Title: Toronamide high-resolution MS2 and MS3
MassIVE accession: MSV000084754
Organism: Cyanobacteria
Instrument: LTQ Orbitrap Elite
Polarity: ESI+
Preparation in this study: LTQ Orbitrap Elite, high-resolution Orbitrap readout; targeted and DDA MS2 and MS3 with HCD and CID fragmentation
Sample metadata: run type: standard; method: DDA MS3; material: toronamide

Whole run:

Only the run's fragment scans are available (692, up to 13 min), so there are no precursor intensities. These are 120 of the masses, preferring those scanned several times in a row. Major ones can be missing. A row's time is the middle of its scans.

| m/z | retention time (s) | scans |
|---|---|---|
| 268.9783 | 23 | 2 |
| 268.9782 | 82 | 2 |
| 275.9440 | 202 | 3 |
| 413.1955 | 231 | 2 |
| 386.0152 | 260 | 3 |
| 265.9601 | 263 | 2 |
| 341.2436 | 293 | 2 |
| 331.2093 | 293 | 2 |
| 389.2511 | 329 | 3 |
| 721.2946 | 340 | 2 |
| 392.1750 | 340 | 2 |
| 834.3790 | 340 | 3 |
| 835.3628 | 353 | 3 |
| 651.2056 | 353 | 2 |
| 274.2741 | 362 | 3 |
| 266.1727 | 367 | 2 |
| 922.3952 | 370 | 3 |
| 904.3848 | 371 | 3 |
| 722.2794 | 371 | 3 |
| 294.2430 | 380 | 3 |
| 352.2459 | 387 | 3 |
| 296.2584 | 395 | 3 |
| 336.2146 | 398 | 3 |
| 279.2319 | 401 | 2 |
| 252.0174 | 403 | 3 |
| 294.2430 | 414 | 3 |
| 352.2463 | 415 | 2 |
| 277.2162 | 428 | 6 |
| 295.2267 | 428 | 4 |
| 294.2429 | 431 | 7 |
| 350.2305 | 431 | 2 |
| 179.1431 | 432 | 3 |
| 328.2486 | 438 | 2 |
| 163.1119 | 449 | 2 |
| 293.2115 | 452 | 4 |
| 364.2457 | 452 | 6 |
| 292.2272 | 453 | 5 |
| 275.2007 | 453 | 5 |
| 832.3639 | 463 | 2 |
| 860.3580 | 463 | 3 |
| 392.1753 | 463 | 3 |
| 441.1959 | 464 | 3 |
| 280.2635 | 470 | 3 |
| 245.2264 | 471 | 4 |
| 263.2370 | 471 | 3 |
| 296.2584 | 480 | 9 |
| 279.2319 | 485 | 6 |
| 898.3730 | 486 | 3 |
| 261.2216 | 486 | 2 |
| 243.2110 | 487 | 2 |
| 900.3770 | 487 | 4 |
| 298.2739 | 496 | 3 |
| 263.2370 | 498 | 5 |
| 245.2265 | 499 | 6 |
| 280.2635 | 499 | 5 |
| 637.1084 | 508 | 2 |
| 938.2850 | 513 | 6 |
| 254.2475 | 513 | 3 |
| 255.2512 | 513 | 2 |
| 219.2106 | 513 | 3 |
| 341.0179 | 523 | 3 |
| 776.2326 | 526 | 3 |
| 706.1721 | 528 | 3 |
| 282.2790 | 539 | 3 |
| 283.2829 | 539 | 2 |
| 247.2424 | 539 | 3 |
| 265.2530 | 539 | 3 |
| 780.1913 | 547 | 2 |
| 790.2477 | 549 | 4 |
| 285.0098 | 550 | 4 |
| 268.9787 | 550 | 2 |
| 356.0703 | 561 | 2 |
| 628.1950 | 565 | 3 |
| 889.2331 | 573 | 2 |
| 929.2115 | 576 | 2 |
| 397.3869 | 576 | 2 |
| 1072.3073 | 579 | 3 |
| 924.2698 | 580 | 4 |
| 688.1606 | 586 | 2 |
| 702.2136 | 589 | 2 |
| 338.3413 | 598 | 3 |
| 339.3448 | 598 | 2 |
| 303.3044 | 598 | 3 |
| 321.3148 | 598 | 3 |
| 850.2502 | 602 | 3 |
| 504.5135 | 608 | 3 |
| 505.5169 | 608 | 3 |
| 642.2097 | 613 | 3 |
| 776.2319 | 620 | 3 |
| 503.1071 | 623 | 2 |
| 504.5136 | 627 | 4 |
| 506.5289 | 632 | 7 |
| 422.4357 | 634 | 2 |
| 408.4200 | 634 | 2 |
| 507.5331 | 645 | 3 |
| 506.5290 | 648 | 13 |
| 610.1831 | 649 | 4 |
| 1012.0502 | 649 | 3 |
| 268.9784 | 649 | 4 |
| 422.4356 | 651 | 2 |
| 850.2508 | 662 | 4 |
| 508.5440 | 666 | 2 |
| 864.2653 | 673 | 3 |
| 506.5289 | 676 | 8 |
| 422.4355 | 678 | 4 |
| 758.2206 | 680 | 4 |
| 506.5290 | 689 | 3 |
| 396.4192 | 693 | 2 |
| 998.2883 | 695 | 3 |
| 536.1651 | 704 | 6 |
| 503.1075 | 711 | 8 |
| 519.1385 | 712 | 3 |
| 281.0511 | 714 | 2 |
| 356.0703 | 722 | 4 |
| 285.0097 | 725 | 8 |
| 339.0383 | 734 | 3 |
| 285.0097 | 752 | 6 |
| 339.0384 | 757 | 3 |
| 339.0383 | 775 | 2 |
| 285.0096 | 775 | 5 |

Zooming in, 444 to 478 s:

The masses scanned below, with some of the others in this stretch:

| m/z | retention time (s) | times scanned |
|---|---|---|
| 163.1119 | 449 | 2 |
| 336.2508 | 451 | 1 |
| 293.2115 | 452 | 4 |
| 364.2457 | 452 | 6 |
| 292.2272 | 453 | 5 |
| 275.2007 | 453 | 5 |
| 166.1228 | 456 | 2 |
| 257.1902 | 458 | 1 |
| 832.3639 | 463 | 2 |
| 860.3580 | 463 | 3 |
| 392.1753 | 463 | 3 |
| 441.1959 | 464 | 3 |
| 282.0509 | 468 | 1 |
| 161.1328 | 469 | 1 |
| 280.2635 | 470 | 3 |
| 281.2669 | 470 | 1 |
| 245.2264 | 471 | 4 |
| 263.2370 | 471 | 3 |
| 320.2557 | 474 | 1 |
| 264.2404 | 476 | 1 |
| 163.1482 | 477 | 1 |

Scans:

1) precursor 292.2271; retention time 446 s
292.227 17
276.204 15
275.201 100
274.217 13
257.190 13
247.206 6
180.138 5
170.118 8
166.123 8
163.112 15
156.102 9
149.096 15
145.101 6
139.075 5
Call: The ion is C18H30NO2+.
Peak formulas, by exact mass: 139.075 C8H11O2+; 145.101 C11H13+; 149.096 C10H13O+; 156.102 C8H14NO2+; 163.112 C11H15O+; 166.123 C10H16NO+; 170.118 C9H16NO2+; 180.138 C11H18NO+; 247.206 C17H27O+ (CH3NO lost); 257.190 C18H25O+ (H2O + NH3 lost); 274.217 C18H28NO+ (H2O lost); 275.201 C18H27O2+ (NH3 lost); 292.227 C18H30NO2+ precursor

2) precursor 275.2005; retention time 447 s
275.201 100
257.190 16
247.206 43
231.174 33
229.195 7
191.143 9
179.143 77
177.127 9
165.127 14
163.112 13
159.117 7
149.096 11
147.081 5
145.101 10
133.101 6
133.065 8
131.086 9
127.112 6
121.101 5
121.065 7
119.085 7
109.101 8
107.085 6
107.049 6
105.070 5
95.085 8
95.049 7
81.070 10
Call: The ion is C18H27O2+.
Peak formulas, by exact mass: 81.070 C6H9+; 95.049 C6H7O+; 95.085 C7H11+; 105.070 C8H9+; 107.049 C7H7O+; 107.085 C8H11+; 109.101 C8H13+; 119.085 C9H11+; 121.065 C8H9O+; 121.101 C9H13+; 127.112 C8H15O+; 131.086 C10H11+; 133.065 C9H9O+; 133.101 C10H13+; 145.101 C11H13+; 147.081 C10H11O+; 149.096 C10H13O+; 159.117 C12H15+; 163.112 C11H15O+; 165.127 C11H17O+; 177.127 C12H17O+ (C6H10O lost); 179.143 C12H19O+ (C6H8O lost); 191.143 C13H19O+ (C5H8O lost); 229.195 C17H25+ (CH2O2 lost); 231.174 C16H23O+ (C2H4O lost); 247.206 C17H27O+ (CO lost); 257.190 C18H25O+ (H2O lost); 275.201 C18H27O2+ precursor

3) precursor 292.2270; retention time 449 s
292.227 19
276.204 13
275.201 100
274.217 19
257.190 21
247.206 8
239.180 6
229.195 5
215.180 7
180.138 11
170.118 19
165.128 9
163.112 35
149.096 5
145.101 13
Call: The ion is C18H30NO2+.
Peak formulas, by exact mass: 145.101 C11H13+; 149.096 C10H13O+; 163.112 C11H15O+; 165.128 C11H17O+; 170.118 C9H16NO2+; 180.138 C11H18NO+; 215.180 C16H23+ (C2H7NO2 lost); 229.195 C17H25+ (CH5NO2 lost); 239.180 C18H23+ (2 H2O + NH3 lost); 247.206 C17H27O+ (CH3NO lost); 257.190 C18H25O+ (H2O + NH3 lost); 274.217 C18H28NO+ (H2O lost); 275.201 C18H27O2+ (NH3 lost); 292.227 C18H30NO2+ precursor

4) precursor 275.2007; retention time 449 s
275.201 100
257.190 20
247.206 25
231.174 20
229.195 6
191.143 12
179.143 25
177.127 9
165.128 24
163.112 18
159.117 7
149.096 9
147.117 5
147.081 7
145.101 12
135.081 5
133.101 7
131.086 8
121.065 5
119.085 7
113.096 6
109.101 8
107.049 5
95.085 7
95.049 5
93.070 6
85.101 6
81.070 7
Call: The ion is C18H27O2+.
Peak formulas, by exact mass: 81.070 C6H9+; 85.101 C6H13+; 93.070 C7H9+; 95.049 C6H7O+; 95.085 C7H11+; 107.049 C7H7O+; 109.101 C8H13+; 113.096 C7H13O+; 119.085 C9H11+; 121.065 C8H9O+; 131.086 C10H11+; 133.101 C10H13+; 135.081 C9H11O+; 145.101 C11H13+; 147.081 C10H11O+; 147.117 C11H15+; 149.096 C10H13O+; 159.117 C12H15+; 163.112 C11H15O+; 165.128 C11H17O+; 177.127 C12H17O+ (C6H10O lost); 179.143 C12H19O+ (C6H8O lost); 191.143 C13H19O+ (C5H8O lost); 229.195 C17H25+ (CH2O2 lost); 231.174 C16H23O+ (C2H4O lost); 247.206 C17H27O+ (CO lost); 257.190 C18H25O+ (H2O lost); 275.201 C18H27O2+ precursor

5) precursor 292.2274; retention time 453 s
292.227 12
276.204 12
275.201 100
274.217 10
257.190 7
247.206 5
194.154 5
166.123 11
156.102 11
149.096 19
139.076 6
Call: The ion is C18H30NO2+.
Peak formulas, by exact mass: 139.076 C8H11O2+; 149.096 C10H13O+; 156.102 C8H14NO2+; 166.123 C10H16NO+; 194.154 C12H20NO+ (C6H10O lost); 247.206 C17H27O+ (CH3NO lost); 257.190 C18H25O+ (H2O + NH3 lost); 274.217 C18H28NO+ (H2O lost); 275.201 C18H27O2+ (NH3 lost); 292.227 C18H30NO2+ precursor

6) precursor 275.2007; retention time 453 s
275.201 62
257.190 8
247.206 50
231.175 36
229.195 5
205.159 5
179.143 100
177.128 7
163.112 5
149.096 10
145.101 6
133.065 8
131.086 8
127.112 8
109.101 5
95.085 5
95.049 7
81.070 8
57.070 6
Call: The ion is C18H27O2+.
Peak formulas, by exact mass: 57.070 C4H9+; 81.070 C6H9+; 95.049 C6H7O+; 95.085 C7H11+; 109.101 C8H13+; 127.112 C8H15O+; 131.086 C10H11+; 133.065 C9H9O+; 145.101 C11H13+; 149.096 C10H13O+; 163.112 C11H15O+; 177.128 C12H17O+ (C6H10O lost); 179.143 C12H19O+ (C6H8O lost); 205.159 C14H21O+ (C4H6O lost); 229.195 C17H25+ (CH2O2 lost); 231.175 C16H23O+ (C2H4O lost); 247.206 C17H27O+ (CO lost); 257.190 C18H25O+ (H2O lost); 275.201 C18H27O2+ precursor

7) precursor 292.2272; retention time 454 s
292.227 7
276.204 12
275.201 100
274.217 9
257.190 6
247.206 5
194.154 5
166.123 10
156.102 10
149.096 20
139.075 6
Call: The ion is C18H30NO2+.
Peak formulas, by exact mass: 139.075 C8H11O2+; 149.096 C10H13O+; 156.102 C8H14NO2+; 166.123 C10H16NO+; 194.154 C12H20NO+ (C6H10O lost); 247.206 C17H27O+ (CH3NO lost); 257.190 C18H25O+ (H2O + NH3 lost); 274.217 C18H28NO+ (H2O lost); 275.201 C18H27O2+ (NH3 lost); 292.227 C18H30NO2+ precursor

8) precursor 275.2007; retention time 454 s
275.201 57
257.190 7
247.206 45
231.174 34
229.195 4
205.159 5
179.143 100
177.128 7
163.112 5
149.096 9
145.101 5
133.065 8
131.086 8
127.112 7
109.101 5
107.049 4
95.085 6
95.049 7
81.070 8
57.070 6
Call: The ion is C18H27O2+.
Peak formulas, by exact mass: 57.070 C4H9+; 81.070 C6H9+; 95.049 C6H7O+; 95.085 C7H11+; 107.049 C7H7O+; 109.101 C8H13+; 127.112 C8H15O+; 131.086 C10H11+; 133.065 C9H9O+; 145.101 C11H13+; 149.096 C10H13O+; 163.112 C11H15O+; 177.128 C12H17O+ (C6H10O lost); 179.143 C12H19O+ (C6H8O lost); 205.159 C14H21O+ (C4H6O lost); 229.195 C17H25+ (CH2O2 lost); 231.174 C16H23O+ (C2H4O lost); 247.206 C17H27O+ (CO lost); 257.190 C18H25O+ (H2O lost); 275.201 C18H27O2+ precursor

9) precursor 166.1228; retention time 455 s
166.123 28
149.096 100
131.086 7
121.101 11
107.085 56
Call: The ion is C10H16NO+. Class: Tropane alkaloids.
Peak formulas, by exact mass: 107.085 C8H11+ (C2H5NO lost); 121.101 C9H13+ (CH3NO lost); 131.086 C10H11+ (H2O + NH3 lost); 149.096 C10H13O+ (NH3 lost); 166.123 C10H16NO+ precursor

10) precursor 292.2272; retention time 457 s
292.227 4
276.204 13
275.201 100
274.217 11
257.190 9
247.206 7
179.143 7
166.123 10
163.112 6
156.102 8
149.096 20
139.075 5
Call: The ion is C18H30NO2+.
Peak formulas, by exact mass: 139.075 C8H11O2+; 149.096 C10H13O+; 156.102 C8H14NO2+; 163.112 C11H15O+; 166.123 C10H16NO+; 179.143 C12H19O+; 247.206 C17H27O+ (CH3NO lost); 257.190 C18H25O+ (H2O + NH3 lost); 274.217 C18H28NO+ (H2O lost); 275.201 C18H27O2+ (NH3 lost); 292.227 C18H30NO2+ precursor

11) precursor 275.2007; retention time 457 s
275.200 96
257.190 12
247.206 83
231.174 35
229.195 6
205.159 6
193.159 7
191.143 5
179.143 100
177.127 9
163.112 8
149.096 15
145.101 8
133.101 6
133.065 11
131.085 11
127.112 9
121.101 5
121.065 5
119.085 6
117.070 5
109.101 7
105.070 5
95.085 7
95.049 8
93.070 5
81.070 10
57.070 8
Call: The ion is C18H27O2+.
Peak formulas, by exact mass: 57.070 C4H9+; 81.070 C6H9+; 93.070 C7H9+; 95.049 C6H7O+; 95.085 C7H11+; 105.070 C8H9+; 109.101 C8H13+; 117.070 C9H9+; 119.085 C9H11+; 121.065 C8H9O+; 121.101 C9H13+; 127.112 C8H15O+; 131.085 C10H11+; 133.065 C9H9O+; 133.101 C10H13+; 145.101 C11H13+; 149.096 C10H13O+; 163.112 C11H15O+; 177.127 C12H17O+ (C6H10O lost); 179.143 C12H19O+ (C6H8O lost); 191.143 C13H19O+ (C5H8O lost); 193.159 C13H21O+ (C5H6O lost); 205.159 C14H21O+ (C4H6O lost); 229.195 C17H25+ (CH2O2 lost); 231.174 C16H23O+ (C2H4O lost); 247.206 C17H27O+ (CO lost); 257.190 C18H25O+ (H2O lost); 275.200 C18H27O2+ precursor

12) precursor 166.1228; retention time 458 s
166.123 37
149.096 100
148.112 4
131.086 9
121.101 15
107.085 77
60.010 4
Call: The ion is C10H16NO+. Class: Tropane alkaloids.
Peak formulas, by exact mass: 107.085 C8H11+ (C2H5NO lost); 121.101 C9H13+ (CH3NO lost); 131.086 C10H11+ (H2O + NH3 lost); 148.112 C10H14N+ (H2O lost); 149.096 C10H13O+ (NH3 lost); 166.123 C10H16NO+ precursor

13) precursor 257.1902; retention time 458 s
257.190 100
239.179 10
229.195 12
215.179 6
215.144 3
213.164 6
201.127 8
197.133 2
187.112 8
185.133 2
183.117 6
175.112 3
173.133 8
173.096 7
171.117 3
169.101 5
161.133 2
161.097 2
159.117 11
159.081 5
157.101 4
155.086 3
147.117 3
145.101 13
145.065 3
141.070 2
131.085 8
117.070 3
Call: The ion is C18H25O+.
Peak formulas, by exact mass: 117.070 C9H9+; 131.085 C10H11+; 141.070 C11H9+; 145.065 C10H9O+; 145.101 C11H13+; 147.117 C11H15+; 155.086 C12H11+; 157.101 C12H13+; 159.081 C11H11O+ (C7H14 lost); 159.117 C12H15+ (C6H10O lost); 161.133 C12H17+ (C6H8O lost); 169.101 C13H13+ (C5H12O lost); 171.117 C13H15+ (C5H10O lost); 173.096 C12H13O+ (C6H12 lost); 173.133 C13H17+ (C5H8O lost); 175.112 C12H15O+ (C6H10 lost); 183.117 C14H15+ (C4H10O lost); 185.133 C14H17+ (C4H8O lost); 187.112 C13H15O+ (C5H10 lost); 197.133 C15H17+ (C3H8O lost); 201.127 C14H17O+ (C4H8 lost); 213.164 C16H21+ (C2H4O lost); 215.144 C15H19O+ (C3H6 lost); 215.179 C16H23+ (C2H2O lost); 229.195 C17H25+ (CO lost); 239.179 C18H23+ (H2O lost); 257.190 C18H25O+ precursor

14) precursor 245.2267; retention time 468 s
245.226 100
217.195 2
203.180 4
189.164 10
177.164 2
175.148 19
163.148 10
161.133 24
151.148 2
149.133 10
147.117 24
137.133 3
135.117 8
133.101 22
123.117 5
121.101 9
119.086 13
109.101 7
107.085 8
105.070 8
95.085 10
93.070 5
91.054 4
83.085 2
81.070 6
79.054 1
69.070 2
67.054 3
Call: The ion is C18H29+. Possibly formed in the source.
Peak formulas, by exact mass: 67.054 C5H7+; 69.070 C5H9+; 79.054 C6H7+; 81.070 C6H9+; 83.085 C6H11+; 91.054 C7H7+; 93.070 C7H9+; 95.085 C7H11+; 105.070 C8H9+; 107.085 C8H11+; 109.101 C8H13+; 119.086 C9H11+; 121.101 C9H13+; 123.117 C9H15+; 133.101 C10H13+; 135.117 C10H15+; 137.133 C10H17+; 147.117 C11H15+ (C7H14 lost); 149.133 C11H17+ (C7H12 lost); 151.148 C11H19+ (C7H10 lost); 161.133 C12H17+ (C6H12 lost); 163.148 C12H19+ (C6H10 lost); 175.148 C13H19+ (C5H10 lost); 177.164 C13H21+ (C5H8 lost); 189.164 C14H21+ (C4H8 lost); 203.180 C15H23+ (C3H6 lost); 217.195 C16H25+ (C2H4 lost); 245.226 C18H29+ precursor

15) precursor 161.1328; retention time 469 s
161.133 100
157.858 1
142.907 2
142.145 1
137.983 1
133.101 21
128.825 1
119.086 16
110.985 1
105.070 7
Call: The ion is C12H17+.
Candidates for C12H18O [M+H-H2O]+, with the chance of each: 0.26 1-ethenyl-2-methyl-5-prop-1-en-2-ylcyclohex-2-en-1-ol, C=CC1(O)CC(C(=C)C)CC=C1C; 0.18 CC1(C)C2CC=C(C3(O)CC3)C1C2; 0.07 3-(6,6-dimethyl-2-bicyclo[3.1.1]hept-2-enyl)prop-2-en-1-ol, CC1(C)C2CC=C(C=CCO)C1C2; 0.07 2-ethenyl-6-ethylidenebicyclo[2.2.2]octan-2-ol, C=CC1(O)CC2CCC1C(=CC)C2; 0.42 none of these
Peak formulas, by exact mass: 105.070 C8H9+ (C4H8 lost); 119.086 C9H11+ (C3H6 lost); 133.101 C10H13+ (C2H4 lost); 161.133 C12H17+ precursor

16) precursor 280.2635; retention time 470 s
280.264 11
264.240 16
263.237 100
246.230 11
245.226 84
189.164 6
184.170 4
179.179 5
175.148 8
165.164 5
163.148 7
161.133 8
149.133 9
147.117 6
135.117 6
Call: The ion is C18H34NO+.
Peak formulas, by exact mass: 135.117 C10H15+; 147.117 C11H15+; 149.133 C11H17+; 163.148 C12H19+; 165.164 C12H21+; 179.179 C13H23+; 184.170 C11H22NO+ (C7H12 lost); 245.226 C18H29+ (H2O + NH3 lost); 263.237 C18H31O+ (NH3 lost); 280.264 C18H34NO+ precursor

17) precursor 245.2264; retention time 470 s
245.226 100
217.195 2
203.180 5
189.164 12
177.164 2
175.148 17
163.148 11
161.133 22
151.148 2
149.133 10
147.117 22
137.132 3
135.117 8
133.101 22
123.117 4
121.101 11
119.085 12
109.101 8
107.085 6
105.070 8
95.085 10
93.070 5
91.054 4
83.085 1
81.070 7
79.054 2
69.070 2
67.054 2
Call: The ion is C18H29+. Possibly formed in the source.
Peak formulas, by exact mass: 67.054 C5H7+; 69.070 C5H9+; 79.054 C6H7+; 81.070 C6H9+; 83.085 C6H11+; 91.054 C7H7+; 93.070 C7H9+; 95.085 C7H11+; 105.070 C8H9+; 107.085 C8H11+; 109.101 C8H13+; 119.085 C9H11+; 121.101 C9H13+; 123.117 C9H15+; 133.101 C10H13+; 135.117 C10H15+; 137.132 C10H17+; 147.117 C11H15+ (C7H14 lost); 149.133 C11H17+ (C7H12 lost); 151.148 C11H19+ (C7H10 lost); 161.133 C12H17+ (C6H12 lost); 163.148 C12H19+ (C6H10 lost); 175.148 C13H19+ (C5H10 lost); 177.164 C13H21+ (C5H8 lost); 189.164 C14H21+ (C4H8 lost); 203.180 C15H23+ (C3H6 lost); 217.195 C16H25+ (C2H4 lost); 245.226 C18H29+ precursor

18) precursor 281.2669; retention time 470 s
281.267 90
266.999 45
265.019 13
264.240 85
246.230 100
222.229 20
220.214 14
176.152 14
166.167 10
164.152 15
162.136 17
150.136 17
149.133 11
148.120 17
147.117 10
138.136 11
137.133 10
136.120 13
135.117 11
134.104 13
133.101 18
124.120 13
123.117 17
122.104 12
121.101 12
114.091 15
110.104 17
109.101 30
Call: Best ion formula, uncertain: C18H34NO+. What was isolated is the M+1 isotope of that ion.

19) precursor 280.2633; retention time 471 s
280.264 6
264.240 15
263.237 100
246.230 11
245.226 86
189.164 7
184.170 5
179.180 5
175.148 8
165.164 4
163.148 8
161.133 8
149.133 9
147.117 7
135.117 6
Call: The ion is C18H34NO+.
Peak formulas, by exact mass: 135.117 C10H15+; 147.117 C11H15+; 149.133 C11H17+; 163.148 C12H19+; 165.164 C12H21+; 179.180 C13H23+; 184.170 C11H22NO+ (C7H12 lost); 245.226 C18H29+ (H2O + NH3 lost); 263.237 C18H31O+ (NH3 lost); 280.264 C18H34NO+ precursor

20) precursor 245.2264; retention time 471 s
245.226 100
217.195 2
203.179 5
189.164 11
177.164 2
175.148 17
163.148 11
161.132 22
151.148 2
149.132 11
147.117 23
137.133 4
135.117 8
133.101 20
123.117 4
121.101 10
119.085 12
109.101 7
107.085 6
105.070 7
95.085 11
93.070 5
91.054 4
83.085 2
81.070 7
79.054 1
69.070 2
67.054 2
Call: The ion is C18H29+. Possibly formed in the source.
Peak formulas, by exact mass: 67.054 C5H7+; 69.070 C5H9+; 79.054 C6H7+; 81.070 C6H9+; 83.085 C6H11+; 91.054 C7H7+; 93.070 C7H9+; 95.085 C7H11+; 105.070 C8H9+; 107.085 C8H11+; 109.101 C8H13+; 119.085 C9H11+; 121.101 C9H13+; 123.117 C9H15+; 133.101 C10H13+; 135.117 C10H15+; 137.133 C10H17+; 147.117 C11H15+ (C7H14 lost); 149.132 C11H17+ (C7H12 lost); 151.148 C11H19+ (C7H10 lost); 161.132 C12H17+ (C6H12 lost); 163.148 C12H19+ (C6H10 lost); 175.148 C13H19+ (C5H10 lost); 177.164 C13H21+ (C5H8 lost); 189.164 C14H21+ (C4H8 lost); 203.179 C15H23+ (C3H6 lost); 217.195 C16H25+ (C2H4 lost); 245.226 C18H29+ precursor

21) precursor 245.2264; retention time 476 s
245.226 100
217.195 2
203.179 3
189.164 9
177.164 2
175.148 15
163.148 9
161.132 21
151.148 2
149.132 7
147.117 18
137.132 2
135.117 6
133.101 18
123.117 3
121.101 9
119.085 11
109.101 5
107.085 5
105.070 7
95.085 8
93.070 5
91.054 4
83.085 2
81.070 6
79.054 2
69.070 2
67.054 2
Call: The ion is C18H29+.
Peak formulas, by exact mass: 67.054 C5H7+; 69.070 C5H9+; 79.054 C6H7+; 81.070 C6H9+; 83.085 C6H11+; 91.054 C7H7+; 93.070 C7H9+; 95.085 C7H11+; 105.070 C8H9+; 107.085 C8H11+; 109.101 C8H13+; 119.085 C9H11+; 121.101 C9H13+; 123.117 C9H15+; 133.101 C10H13+; 135.117 C10H15+; 137.132 C10H17+; 147.117 C11H15+ (C7H14 lost); 149.132 C11H17+ (C7H12 lost); 151.148 C11H19+ (C7H10 lost); 161.132 C12H17+ (C6H12 lost); 163.148 C12H19+ (C6H10 lost); 175.148 C13H19+ (C5H10 lost); 177.164 C13H21+ (C5H8 lost); 189.164 C14H21+ (C4H8 lost); 203.179 C15H23+ (C3H6 lost); 217.195 C16H25+ (C2H4 lost); 245.226 C18H29+ precursor

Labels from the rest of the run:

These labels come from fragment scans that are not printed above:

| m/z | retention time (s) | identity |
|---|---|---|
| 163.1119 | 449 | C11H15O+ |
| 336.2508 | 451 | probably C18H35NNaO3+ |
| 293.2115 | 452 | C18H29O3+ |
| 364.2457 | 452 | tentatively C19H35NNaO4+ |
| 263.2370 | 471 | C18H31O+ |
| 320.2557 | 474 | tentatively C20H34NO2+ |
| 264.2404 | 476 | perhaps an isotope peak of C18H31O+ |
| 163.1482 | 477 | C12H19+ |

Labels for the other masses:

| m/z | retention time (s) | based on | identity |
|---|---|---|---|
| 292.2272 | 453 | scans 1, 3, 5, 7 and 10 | C18H30NO2+ |
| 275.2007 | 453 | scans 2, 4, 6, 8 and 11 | C18H27O2+ |
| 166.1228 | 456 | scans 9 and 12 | C10H16NO+ |
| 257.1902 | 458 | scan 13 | C18H25O+ |
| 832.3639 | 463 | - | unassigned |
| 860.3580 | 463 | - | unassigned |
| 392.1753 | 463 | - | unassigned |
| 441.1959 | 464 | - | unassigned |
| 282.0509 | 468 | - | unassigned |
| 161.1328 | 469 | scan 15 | C12H17+ |
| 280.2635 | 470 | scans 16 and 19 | C18H34NO+ |
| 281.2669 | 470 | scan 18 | perhaps an isotope peak of C18H34NO+ |
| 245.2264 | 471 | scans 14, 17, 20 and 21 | C18H29+ |